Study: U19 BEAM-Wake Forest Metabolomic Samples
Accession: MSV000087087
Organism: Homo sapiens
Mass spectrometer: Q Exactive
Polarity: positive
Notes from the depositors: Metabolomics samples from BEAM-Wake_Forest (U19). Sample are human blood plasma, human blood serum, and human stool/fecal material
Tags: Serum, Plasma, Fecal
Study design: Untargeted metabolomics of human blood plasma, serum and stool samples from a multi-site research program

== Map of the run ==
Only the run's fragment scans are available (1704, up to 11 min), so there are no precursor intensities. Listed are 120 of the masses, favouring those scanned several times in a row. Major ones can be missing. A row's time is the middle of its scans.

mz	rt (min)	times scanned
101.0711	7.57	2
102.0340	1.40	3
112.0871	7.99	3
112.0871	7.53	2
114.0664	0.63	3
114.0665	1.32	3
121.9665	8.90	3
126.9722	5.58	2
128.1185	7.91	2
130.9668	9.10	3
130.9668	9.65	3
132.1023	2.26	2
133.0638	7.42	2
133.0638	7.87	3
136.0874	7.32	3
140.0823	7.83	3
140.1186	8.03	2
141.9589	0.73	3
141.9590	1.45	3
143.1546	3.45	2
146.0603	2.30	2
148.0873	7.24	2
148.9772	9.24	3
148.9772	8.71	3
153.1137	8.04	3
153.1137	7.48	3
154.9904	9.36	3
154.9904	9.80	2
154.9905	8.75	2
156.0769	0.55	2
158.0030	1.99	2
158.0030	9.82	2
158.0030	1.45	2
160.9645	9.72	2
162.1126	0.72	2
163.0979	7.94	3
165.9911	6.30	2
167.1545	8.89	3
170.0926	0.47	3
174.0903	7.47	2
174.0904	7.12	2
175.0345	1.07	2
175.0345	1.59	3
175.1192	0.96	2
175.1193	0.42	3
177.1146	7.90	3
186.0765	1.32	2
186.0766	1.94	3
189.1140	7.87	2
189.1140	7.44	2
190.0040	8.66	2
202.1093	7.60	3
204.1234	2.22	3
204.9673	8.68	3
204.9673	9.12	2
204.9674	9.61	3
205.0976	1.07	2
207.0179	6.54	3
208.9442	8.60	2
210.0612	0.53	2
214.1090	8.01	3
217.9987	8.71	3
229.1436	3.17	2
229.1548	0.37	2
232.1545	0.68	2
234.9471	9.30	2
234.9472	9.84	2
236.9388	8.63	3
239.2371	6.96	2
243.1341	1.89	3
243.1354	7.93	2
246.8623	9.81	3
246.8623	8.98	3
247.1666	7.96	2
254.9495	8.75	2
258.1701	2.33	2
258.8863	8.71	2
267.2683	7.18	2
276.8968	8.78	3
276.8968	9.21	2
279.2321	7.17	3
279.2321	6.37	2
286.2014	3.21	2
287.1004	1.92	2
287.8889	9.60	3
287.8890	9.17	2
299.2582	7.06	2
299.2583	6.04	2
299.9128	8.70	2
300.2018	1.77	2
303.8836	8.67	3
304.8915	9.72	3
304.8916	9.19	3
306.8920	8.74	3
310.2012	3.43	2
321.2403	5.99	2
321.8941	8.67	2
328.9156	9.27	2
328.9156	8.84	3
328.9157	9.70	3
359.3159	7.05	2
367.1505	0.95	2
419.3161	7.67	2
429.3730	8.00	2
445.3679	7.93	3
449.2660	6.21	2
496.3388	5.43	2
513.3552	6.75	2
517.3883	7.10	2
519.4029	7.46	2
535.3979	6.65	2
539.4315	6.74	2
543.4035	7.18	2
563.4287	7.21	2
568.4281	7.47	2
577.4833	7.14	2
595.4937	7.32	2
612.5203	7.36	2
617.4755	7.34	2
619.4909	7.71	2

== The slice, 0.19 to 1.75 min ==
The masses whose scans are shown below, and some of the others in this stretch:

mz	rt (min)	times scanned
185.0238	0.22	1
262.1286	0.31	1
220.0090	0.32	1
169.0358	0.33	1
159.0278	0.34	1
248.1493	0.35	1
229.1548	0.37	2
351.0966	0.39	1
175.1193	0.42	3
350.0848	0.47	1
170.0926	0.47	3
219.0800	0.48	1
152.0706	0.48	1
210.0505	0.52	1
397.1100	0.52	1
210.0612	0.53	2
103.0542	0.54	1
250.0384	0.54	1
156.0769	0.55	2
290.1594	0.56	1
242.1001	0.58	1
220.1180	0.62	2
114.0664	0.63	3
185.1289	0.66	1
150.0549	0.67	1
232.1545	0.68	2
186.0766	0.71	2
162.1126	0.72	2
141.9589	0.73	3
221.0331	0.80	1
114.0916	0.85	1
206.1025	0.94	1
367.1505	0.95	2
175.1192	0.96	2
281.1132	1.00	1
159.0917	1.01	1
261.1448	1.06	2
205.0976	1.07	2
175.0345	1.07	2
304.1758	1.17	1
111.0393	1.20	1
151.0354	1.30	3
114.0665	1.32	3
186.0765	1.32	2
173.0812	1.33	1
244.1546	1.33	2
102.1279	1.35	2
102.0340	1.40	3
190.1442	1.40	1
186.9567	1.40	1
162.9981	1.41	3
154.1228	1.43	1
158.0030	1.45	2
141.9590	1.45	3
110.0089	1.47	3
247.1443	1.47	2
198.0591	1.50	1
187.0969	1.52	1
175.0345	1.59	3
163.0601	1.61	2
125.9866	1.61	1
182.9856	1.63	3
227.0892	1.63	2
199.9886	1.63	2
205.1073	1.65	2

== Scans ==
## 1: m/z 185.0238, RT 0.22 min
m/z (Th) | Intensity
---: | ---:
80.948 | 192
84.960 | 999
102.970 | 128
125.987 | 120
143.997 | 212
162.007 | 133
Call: Reads as calcium adduct ion (CaC5H9N2O3+). Estimated probability 0.93.

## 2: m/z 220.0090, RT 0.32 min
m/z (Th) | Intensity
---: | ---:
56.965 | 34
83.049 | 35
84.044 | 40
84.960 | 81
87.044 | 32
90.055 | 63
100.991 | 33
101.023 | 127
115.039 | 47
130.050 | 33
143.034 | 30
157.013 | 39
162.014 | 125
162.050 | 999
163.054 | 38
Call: No formula scored well. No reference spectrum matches.

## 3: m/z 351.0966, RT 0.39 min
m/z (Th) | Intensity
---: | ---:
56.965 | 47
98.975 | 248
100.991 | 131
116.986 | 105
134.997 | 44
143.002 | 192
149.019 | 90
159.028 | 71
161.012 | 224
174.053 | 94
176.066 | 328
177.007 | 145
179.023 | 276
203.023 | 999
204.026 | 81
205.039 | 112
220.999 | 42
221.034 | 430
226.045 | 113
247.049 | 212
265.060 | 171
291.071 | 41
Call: Reads as calcium adduct ion (CaC12H23O9+). Estimated probability 0.80.

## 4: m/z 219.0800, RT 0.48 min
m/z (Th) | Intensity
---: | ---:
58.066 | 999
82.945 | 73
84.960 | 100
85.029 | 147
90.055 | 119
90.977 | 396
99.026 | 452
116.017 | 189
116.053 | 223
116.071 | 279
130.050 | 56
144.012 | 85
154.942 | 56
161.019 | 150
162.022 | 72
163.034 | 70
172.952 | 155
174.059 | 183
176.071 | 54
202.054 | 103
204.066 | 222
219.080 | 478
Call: Ion C8H15N2O3S+, likely [M+H]+ of C8H14N2O3S; structure open. This scan alone may not settle the call. Estimated probability 0.76.
Fragment ions:
- m/z 58.066 C3H8N+
- m/z 85.029 C4H5O2+
- m/z 90.055 C3H8NO2+
- m/z 99.026 C5H7S+
- m/z 116.017 C4H6NOS+
- m/z 116.053 C5H10NS+
- m/z 116.071 C5H10NO2+
- m/z 130.050 C5H8NO3+ (loss of C3H7NS)
- m/z 144.012 C5H6NO2S+ (loss of C3H9NO)
- m/z 174.059 C7H12NO2S+ (loss of CH3NO)
- m/z 202.054 C8H12NO3S+ (loss of NH3)
- m/z 219.080 C8H15N2O3S+ (precursor)

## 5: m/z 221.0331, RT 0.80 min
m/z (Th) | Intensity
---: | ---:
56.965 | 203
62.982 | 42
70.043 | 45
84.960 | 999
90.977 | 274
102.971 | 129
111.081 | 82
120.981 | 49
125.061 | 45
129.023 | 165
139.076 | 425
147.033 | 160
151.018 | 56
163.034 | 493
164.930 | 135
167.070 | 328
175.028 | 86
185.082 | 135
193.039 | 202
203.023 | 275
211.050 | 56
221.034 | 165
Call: Losses from the precursor: H2O to 203.023, CO to 193.039, C2H2O3 to 147.033. No formula scored well. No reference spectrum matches.

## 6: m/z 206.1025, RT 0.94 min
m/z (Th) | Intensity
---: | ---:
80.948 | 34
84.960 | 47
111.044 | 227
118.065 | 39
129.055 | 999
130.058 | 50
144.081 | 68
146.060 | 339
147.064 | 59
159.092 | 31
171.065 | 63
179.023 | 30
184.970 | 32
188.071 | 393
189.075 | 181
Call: Tentative composition C8H16NO5+. This spectrum alone may not be enough to confirm it. Estimated probability 0.69.
Fragment ions:
- m/z 111.044 C6H7O2+
- m/z 129.055 C6H9O3+ (loss of C2H7NO2)
- m/z 171.065 C8H11O4+ (loss of H2O + NH3)
Structure candidates for C8H12O5 [M+NH4]+, most likely first:
- 2-[(2S,5R)-5-(carboxymethyl)oxolan-2-yl]acetic acid, O=C(O)CC1CCC(CC(=O)O)O1: 0.18
- something else: 0.82

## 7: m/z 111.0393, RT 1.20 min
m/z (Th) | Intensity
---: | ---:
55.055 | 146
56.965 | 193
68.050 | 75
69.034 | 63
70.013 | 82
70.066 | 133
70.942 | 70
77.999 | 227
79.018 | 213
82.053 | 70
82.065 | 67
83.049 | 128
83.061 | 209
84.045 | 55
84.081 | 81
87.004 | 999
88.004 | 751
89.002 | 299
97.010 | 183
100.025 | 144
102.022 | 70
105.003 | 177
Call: No formula scored well. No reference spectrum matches.

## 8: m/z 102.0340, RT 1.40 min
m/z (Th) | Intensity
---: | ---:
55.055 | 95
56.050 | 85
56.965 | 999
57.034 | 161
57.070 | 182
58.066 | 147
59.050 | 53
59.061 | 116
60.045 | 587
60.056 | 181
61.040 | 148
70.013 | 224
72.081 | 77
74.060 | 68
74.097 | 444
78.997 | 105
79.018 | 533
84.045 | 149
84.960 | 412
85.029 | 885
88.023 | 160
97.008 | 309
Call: No formula scored well. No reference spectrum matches.

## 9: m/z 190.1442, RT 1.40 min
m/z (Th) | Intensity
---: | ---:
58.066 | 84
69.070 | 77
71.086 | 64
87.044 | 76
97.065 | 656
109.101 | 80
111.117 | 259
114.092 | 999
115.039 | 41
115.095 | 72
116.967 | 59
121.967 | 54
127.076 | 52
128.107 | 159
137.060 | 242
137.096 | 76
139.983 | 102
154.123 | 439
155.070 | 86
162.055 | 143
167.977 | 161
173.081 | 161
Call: Tentative composition C9H20NO3+. Estimated probability 0.78.
Fragment ions:
- m/z 58.066 C3H8N+
- m/z 69.070 C5H9+
- m/z 71.086 C5H11+
- m/z 87.044 C4H7O2+
- m/z 97.065 C6H9O+
- m/z 109.101 C8H13+
- m/z 111.117 C8H15+ (loss of CH5NO3)
- m/z 114.092 C6H12NO+ (loss of C3H8O2)
- m/z 127.076 C7H11O2+
- m/z 128.107 C7H14NO+ (loss of C2H6O2)
- m/z 137.096 C9H13O+ (loss of 2 H2O + NH3)
- m/z 154.123 C9H16NO+ (loss of 2 H2O)

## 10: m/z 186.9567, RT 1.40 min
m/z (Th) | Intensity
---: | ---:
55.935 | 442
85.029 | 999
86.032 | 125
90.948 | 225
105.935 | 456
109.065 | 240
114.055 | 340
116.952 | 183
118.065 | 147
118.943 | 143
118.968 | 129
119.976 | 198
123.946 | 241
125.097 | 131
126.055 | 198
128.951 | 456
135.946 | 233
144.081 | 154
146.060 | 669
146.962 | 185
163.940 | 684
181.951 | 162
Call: Reads as inorganic or metal-containing ion. Estimated probability 0.80.

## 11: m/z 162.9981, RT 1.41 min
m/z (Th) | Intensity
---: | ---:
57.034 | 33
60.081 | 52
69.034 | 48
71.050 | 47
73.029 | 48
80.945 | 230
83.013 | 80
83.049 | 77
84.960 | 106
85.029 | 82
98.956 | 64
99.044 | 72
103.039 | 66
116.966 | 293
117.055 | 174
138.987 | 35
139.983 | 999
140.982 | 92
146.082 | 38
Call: Reads as inorganic or metal-containing ion. This scan alone may not settle the call. Estimated probability 0.78.

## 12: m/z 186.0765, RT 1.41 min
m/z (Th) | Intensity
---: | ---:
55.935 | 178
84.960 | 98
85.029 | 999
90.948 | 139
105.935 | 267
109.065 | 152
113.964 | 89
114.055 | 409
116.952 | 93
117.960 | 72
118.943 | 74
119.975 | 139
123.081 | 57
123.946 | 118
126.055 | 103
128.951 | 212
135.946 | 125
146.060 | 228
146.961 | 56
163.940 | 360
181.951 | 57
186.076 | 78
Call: Tentative composition C8H12NO4+. This scan alone may not settle the call. Some main peaks are unassigned, so the spectrum may be mixed.

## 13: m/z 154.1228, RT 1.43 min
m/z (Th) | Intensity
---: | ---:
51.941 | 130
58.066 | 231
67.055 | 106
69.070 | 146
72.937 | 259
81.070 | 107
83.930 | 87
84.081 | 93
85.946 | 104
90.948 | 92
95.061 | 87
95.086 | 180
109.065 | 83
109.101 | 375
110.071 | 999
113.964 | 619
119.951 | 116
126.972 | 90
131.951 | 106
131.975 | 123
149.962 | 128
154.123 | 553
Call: The ion is C9H16NO+. This ion alone may not settle the call.

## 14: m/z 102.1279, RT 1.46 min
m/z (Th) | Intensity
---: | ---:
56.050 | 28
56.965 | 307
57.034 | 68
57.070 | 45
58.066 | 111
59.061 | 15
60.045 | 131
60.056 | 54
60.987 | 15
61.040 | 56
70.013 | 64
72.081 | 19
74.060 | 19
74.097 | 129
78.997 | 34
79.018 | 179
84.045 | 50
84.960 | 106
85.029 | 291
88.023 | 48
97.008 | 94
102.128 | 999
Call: Ion C6H16N+, likely [M+H]+ of C6H15N; structure open.

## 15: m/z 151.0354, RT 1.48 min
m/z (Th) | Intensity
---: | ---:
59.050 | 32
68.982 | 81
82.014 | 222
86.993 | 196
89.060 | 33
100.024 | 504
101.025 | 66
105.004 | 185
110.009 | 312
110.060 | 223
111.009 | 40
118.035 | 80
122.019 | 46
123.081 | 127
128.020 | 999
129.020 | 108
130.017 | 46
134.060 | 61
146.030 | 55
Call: Reads as magnesium adduct ion (MgC5H7N2O2+). This scan alone may not settle the call. Estimated probability 0.77.

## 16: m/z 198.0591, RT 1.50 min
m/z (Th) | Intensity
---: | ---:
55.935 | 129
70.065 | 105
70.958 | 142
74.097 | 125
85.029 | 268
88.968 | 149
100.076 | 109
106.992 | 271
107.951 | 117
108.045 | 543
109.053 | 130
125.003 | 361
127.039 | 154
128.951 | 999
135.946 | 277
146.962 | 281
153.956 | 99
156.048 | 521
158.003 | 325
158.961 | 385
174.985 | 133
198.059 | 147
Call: Tentative composition C9H12NO2S+. Some main peaks are unassigned, so the spectrum may be mixed.

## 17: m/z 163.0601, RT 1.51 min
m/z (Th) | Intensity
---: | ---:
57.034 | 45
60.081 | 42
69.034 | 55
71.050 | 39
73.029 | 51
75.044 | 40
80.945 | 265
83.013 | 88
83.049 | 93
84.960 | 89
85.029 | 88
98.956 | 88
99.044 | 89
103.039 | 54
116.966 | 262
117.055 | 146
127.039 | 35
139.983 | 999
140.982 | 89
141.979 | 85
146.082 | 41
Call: The ion is C6H11O5+. Some main peaks are unassigned, so the spectrum may be mixed.

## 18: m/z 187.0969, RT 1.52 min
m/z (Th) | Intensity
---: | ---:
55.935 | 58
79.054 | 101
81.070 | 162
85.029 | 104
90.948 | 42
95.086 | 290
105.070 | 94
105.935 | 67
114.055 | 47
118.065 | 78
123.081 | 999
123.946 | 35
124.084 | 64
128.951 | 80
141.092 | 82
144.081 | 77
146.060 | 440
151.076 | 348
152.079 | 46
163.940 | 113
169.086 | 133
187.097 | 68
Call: Ion C9H15O4+, likely [M+H]+ of C9H14O4; structure open. Estimated probability 0.82.
Fragment ions:
- m/z 79.054 C6H7+
- m/z 81.070 C6H9+
- m/z 85.029 C4H5O2+
- m/z 95.086 C7H11+ (loss of C2H4O4)
- m/z 105.070 C8H9+
- m/z 123.081 C8H11O+ (loss of CH2O2 + H2O)
- m/z 141.092 C8H13O2+ (loss of CH2O2)
- m/z 151.076 C9H11O2+ (loss of 2 H2O)
- m/z 169.086 C9H13O3+ (loss of H2O)
- m/z 187.097 C9H15O4+ (precursor)

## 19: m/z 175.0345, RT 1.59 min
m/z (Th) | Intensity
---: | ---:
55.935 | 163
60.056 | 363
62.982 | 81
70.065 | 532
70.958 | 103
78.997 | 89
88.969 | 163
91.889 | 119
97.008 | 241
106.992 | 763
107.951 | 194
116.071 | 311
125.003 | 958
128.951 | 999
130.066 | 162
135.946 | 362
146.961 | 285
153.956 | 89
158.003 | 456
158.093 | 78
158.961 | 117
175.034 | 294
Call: Reads as inorganic or metal-containing ion. This scan alone may not settle the call. Estimated probability 0.78.

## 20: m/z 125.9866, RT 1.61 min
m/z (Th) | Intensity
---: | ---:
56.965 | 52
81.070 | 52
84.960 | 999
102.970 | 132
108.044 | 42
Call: Reads as calcium adduct ion (CaC3H4NO2+). Estimated probability 0.65.

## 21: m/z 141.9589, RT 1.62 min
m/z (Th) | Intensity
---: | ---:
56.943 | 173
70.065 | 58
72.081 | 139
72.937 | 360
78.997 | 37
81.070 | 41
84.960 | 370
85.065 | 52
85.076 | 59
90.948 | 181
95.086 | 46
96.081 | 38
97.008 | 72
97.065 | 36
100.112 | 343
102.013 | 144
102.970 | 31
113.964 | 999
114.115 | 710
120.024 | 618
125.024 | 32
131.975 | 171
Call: Reads as inorganic or metal-containing ion. Estimated probability 0.80.

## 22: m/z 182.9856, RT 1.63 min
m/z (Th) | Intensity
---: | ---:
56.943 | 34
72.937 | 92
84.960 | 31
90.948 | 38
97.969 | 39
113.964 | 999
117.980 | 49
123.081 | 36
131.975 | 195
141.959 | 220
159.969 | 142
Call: Reads as inorganic or metal-containing ion. Estimated probability 0.80.

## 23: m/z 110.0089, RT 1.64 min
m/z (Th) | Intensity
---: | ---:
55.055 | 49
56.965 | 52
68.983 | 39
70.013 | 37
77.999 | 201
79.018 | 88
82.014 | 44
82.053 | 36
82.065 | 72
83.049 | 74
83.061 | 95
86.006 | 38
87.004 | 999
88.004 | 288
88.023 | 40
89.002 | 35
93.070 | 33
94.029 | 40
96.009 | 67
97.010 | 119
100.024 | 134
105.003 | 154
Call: Reads as magnesium adduct ion (MgC3H4NO2+). Estimated probability 0.94.

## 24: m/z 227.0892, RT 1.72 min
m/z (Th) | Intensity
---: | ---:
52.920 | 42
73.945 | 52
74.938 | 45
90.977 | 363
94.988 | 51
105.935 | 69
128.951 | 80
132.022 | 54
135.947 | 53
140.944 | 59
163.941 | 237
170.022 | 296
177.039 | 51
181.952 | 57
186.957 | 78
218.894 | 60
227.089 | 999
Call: The ion is C9H16NaO5+. This ion alone may not settle the call.

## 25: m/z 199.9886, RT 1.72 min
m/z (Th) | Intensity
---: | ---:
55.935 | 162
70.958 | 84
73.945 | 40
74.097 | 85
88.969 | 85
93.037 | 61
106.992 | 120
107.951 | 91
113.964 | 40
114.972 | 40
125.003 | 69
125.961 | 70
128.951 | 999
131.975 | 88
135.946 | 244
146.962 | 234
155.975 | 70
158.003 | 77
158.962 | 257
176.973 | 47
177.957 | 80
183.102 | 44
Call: Reads as inorganic or metal-containing ion. Estimated probability 0.80.

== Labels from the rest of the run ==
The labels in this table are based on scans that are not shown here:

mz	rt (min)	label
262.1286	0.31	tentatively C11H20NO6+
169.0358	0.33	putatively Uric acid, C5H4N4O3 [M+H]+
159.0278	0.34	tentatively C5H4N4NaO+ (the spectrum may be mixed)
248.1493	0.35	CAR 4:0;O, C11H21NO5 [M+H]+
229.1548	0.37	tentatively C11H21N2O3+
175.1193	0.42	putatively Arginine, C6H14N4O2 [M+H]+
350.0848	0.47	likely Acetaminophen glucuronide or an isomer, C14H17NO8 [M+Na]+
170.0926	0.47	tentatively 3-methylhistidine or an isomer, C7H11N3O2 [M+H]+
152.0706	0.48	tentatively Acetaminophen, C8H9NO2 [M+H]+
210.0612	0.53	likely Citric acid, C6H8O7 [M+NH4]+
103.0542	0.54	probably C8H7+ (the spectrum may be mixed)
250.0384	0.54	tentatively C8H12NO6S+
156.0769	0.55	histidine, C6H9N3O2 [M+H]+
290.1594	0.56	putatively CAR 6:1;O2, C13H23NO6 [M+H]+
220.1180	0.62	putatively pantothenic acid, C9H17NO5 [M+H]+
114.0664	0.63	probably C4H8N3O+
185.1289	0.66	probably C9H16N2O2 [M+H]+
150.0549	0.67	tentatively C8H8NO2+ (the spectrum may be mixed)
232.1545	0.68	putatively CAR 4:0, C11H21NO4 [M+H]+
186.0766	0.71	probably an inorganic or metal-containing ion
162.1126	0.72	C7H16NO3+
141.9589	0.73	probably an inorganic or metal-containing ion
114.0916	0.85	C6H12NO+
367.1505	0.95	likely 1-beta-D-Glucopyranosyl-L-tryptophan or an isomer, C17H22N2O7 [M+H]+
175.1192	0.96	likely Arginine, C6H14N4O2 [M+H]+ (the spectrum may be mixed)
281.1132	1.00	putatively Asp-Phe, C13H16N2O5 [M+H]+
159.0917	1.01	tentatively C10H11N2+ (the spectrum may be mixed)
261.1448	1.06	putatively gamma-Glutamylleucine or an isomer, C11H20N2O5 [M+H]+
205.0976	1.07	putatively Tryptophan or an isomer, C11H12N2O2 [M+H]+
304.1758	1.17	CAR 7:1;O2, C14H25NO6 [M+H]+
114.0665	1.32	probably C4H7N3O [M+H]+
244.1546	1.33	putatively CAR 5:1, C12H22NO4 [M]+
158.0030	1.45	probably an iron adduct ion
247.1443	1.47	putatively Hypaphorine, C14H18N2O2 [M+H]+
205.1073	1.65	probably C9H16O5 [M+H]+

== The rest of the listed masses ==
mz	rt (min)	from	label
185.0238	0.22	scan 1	probably a calcium adduct ion
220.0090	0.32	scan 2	unassigned
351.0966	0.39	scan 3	probably a calcium adduct ion
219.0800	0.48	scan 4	probably C8H14N2O3S [M+H]+
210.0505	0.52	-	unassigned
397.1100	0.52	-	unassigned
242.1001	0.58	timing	probably [M+Na]+ of the molecule that gives 220.1180 (putatively pantothenic acid)
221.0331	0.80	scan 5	unassigned
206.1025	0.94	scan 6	tentatively C8H16NO5+
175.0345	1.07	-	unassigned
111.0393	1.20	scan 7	unassigned
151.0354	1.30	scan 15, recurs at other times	probably a magnesium adduct ion (perhaps background, or a peak's tail)
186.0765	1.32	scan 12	tentatively C8H12NO4+ (the spectrum may be mixed)
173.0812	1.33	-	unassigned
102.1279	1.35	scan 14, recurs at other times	probably C6H15N [M+H]+ (perhaps background, or a peak's tail)
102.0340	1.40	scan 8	unassigned
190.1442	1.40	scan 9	tentatively C9H20NO3+
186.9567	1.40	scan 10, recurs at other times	probably an inorganic or metal-containing ion (perhaps background, or a peak's tail)
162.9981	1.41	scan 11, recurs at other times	probably an inorganic or metal-containing ion (perhaps background, or a peak's tail)
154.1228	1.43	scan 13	probably C9H16NO+
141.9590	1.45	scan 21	probably an inorganic or metal-containing ion
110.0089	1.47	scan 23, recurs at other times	probably a magnesium adduct ion (perhaps background, or a peak's tail)
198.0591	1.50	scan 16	tentatively C9H12NO2S+ (the spectrum may be mixed)
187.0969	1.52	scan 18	probably C9H14O4 [M+H]+
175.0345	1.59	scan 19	probably an inorganic or metal-containing ion
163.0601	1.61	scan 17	probably C6H11O5+ (the spectrum may be mixed)
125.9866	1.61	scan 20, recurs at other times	probably a calcium adduct ion (perhaps background, or a peak's tail)
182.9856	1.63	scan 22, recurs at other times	probably an inorganic or metal-containing ion (perhaps background, or a peak's tail)
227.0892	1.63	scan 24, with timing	probably [M+Na]+ of the molecule that gives 205.1073 (C9H16O5)
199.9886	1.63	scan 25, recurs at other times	probably an inorganic or metal-containing ion (perhaps background, or a peak's tail)

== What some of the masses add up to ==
- At 0.62 min, 2 masses probably come from one molecule, putatively pantothenic acid (C9H17NO5): 220.1180 [M+H]+ and 242.1001 [M+Na]+.
- At 1.65 min, 2 masses probably come from one molecule, C9H16O5: 205.1073 [M+H]+ and 227.0892 [M+Na]+.